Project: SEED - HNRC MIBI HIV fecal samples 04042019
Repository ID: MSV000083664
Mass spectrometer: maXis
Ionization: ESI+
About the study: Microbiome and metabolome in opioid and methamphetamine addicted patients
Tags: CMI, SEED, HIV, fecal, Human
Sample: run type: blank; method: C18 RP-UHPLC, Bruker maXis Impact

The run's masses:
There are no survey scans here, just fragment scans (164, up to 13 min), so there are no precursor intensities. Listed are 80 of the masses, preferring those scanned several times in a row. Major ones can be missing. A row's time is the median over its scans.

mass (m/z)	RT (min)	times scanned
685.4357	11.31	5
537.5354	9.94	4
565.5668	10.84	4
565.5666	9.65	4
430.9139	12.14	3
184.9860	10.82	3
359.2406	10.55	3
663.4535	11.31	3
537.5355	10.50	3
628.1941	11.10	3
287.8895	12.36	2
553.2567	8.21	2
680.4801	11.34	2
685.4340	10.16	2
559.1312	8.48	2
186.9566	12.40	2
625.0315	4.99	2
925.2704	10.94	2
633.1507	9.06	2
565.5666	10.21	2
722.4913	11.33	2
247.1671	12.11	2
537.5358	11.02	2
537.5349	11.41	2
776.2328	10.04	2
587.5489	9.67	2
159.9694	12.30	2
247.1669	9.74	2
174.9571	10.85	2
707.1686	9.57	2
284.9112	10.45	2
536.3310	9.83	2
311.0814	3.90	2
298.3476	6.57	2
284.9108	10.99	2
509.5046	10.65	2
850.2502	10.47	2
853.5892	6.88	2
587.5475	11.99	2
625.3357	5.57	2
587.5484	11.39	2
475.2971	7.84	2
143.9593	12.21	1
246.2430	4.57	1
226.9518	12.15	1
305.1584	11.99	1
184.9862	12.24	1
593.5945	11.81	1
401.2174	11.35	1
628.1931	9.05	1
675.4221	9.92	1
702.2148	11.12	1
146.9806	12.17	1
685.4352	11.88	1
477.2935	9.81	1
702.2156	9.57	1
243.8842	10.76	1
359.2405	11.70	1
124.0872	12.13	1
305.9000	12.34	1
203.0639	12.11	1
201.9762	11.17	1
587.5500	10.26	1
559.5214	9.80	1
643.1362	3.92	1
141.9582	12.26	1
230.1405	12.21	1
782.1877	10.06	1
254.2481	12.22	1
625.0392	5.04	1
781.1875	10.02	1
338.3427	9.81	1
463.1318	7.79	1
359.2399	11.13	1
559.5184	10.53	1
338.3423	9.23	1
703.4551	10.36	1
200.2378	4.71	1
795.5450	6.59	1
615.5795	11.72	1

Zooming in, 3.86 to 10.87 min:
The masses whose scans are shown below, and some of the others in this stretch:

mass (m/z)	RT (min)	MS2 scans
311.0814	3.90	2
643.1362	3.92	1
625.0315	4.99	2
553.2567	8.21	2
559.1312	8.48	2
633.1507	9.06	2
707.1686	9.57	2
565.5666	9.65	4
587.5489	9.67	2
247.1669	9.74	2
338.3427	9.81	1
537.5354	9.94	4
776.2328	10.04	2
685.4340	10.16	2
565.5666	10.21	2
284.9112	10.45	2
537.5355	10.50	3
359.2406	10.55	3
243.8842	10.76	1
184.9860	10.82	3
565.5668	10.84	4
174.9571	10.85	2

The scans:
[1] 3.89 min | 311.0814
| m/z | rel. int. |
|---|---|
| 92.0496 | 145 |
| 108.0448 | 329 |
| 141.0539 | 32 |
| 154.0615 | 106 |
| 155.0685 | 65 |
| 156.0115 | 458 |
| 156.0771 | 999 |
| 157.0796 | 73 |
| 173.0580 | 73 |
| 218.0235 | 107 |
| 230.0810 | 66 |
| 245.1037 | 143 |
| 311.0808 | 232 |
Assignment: Likely Sulfadimethoxine, COc1cc(NS(=O)(=O)c2ccc(N)cc2)nc(OC)n1 (C12H14N4O4S, [M+H]+). Estimated probability 0.79.
Assigned peaks: 311.0808 C12H15N4O4S+ (precursor) | 245.1037 C12H13N4O2+ loss of H2O2S | 218.0235 C6H8N3O4S+ from *S(=O)(=O)Nc1cc(OC)nc(OC)n1 | 156.0771 C6H10N3O2+ from *Nc1cc(OC)nc(OC)n1 | 156.0115 C6H6NO2S+ from *S(=O)(=O)c1ccc(N)cc1 | 154.0615 C6H8N3O2+ from *Nc1cc(OC)nc(OC)n1 | 108.0448 C6H6NO+ | 92.0496 C6H6N+ from *c1ccc(N)cc1
Candidates for C12H14N4O4S [M+H]+, with the chance of each: Sulfadimethoxine, COc1cc(NS(=O)(=O)c2ccc(N)cc2)nc(OC)n1, p=79% | sulphamoprine, COc1cc(OC)nc(NS(=O)(=O)c2ccc(N)cc2)n1, p=9% | Sulfadoxine, COc1ncnc(NS(=O)(=O)c2ccc(N)cc2)c1OC, p=5% | not listed, p=7%

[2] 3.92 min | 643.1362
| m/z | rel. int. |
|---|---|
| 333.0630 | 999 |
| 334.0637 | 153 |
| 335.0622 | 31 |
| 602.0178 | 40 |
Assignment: Comes out with scan 1, and together they fit one molecule, C12H14N4O4S, as [M+H]+ there and [2M+Na]+ here. The ion is then C24H28N8NaO8S2+.

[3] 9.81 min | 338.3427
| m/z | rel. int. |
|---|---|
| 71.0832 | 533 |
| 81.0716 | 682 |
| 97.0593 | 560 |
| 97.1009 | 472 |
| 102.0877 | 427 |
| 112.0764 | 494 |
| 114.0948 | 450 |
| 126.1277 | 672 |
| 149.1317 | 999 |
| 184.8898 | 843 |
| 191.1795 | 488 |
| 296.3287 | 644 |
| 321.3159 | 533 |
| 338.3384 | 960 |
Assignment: Tentative composition C22H44NO+.

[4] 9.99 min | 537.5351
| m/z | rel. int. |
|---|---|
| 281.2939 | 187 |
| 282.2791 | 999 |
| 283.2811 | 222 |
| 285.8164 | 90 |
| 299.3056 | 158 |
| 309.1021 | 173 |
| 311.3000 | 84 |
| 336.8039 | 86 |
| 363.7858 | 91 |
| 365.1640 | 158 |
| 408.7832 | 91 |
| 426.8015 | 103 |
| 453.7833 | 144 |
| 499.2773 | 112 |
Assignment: Ion C34H69N2O2+, likely [M+H]+ of C34H68N2O2; structure open. Estimated probability 0.77.
Assigned peaks: 299.3056 C18H39N2O+ | 282.2791 C18H36NO+ | 281.2939 C18H37N2+
Candidates for C34H68N2O2 [M+H]+, with the chance of each: N-[2-(hexadecanoylamino)ethyl]hexadecanamide, CCCCCCCCCCCCCCCC(=O)NCCNC(=O)CCCCCCCCCCCCCCC, p=21% | not listed, p=79%

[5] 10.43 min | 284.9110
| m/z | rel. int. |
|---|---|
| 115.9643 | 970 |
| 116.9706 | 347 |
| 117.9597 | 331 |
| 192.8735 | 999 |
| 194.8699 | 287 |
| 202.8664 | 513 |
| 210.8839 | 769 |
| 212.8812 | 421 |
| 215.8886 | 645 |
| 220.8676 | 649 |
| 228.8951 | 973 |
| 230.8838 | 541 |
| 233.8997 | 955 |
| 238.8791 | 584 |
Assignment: Reads as inorganic or metal-containing ion. Estimated probability 0.80.

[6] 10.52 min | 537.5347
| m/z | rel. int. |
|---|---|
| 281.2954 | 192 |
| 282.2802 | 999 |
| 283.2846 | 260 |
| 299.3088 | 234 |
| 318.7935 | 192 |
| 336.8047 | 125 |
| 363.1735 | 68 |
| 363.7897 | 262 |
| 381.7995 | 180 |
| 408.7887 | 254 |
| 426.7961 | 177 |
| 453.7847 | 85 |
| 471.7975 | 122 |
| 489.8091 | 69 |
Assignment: Tentatively N-[2-(hexadecanoylamino)ethyl]hexadecanamide, CCCCCCCCCCCCCCCC(=O)NCCNC(=O)CCCCCCCCCCCCCCC or a related isomer (C34H68N2O2, [M+H]+). Much of the strong signal is not assigned to this ion.

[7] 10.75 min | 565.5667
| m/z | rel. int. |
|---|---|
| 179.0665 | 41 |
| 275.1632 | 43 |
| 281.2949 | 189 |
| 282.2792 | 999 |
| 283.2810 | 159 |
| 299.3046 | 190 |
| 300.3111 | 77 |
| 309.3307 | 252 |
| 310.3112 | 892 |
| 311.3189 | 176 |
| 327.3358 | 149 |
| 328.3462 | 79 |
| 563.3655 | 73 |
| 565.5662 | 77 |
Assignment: [M+H]+ of C36H72N2O2; probably N-[2-(hexadecanoylamino)ethyl]octadecanamide, CCCCCCCCCCCCCCCCCC(=O)NCCNC(=O)CCCCCCCCCCCCCCC or a near isomer. Estimated probability 0.72.
Assigned peaks: 565.5662 C36H73N2O2+ (precursor) | 327.3358 C20H43N2O+ | 310.3112 C20H40NO+ | 299.3046 C18H39N2O+ | 282.2792 C18H36NO+ | 281.2949 C18H37N2+

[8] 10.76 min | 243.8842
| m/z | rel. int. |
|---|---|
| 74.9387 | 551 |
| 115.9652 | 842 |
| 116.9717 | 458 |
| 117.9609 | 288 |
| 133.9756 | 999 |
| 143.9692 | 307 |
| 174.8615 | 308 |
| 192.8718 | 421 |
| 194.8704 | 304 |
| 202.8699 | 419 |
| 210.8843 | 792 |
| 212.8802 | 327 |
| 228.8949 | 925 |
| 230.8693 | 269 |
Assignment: Reads as inorganic or metal-containing ion. Estimated probability 0.80.

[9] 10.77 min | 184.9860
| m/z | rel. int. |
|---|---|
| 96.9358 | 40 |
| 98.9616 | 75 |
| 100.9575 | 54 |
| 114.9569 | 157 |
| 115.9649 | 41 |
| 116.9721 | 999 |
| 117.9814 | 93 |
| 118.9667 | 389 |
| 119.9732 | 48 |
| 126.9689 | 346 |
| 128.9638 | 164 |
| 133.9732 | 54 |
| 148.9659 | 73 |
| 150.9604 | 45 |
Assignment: Reads as inorganic or metal-containing ion. Estimated probability 0.80.

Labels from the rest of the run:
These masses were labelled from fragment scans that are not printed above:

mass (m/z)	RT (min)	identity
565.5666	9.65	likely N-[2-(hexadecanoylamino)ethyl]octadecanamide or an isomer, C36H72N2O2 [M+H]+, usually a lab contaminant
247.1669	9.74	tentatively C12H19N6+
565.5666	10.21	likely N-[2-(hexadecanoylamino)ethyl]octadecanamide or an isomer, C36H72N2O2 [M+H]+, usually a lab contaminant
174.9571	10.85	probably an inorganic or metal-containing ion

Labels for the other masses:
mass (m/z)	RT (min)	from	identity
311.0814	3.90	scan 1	likely Sulfadimethoxine, C12H14N4O4S [M+H]+, often an added standard
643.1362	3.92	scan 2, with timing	probably [2M+Na]+ of the molecule that gives 311.0814 (likely Sulfadimethoxine), often an added standard
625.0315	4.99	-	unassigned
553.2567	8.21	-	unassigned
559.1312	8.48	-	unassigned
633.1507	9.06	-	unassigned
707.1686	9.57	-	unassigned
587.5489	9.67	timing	probably [M+Na]+ of the molecule that gives 565.5666 (likely N-[2-(hexadecanoylamino)ethyl]octadecanamide or an isomer), usually a lab contaminant
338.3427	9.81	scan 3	tentatively C22H44NO+
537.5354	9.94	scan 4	probably C34H68N2O2 [M+H]+
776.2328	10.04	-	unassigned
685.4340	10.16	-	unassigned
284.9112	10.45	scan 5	probably an inorganic or metal-containing ion
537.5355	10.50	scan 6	tentatively N-[2-(hexadecanoylamino)ethyl]hexadecanamide or an isomer, C34H68N2O2 [M+H]+ (the spectrum may be mixed), usually a lab contaminant
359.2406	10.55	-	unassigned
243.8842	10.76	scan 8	probably an inorganic or metal-containing ion
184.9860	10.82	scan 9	probably an inorganic or metal-containing ion
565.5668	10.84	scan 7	likely N-[2-(hexadecanoylamino)ethyl]octadecanamide or an isomer, C36H72N2O2 [M+H]+, usually a lab contaminant

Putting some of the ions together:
- At 3.90 min, 2 masses probably come from one molecule, likely Sulfadimethoxine (C12H14N4O4S), often an added standard: 311.0814 [M+H]+ and 643.1362 [2M+Na]+.
- At 9.65 min, 2 masses probably come from one molecule, likely N-[2-(hexadecanoylamino)ethyl]octadecanamide or an isomer (C36H72N2O2), usually a lab contaminant: 565.5666 [M+H]+ and 587.5489 [M+Na]+.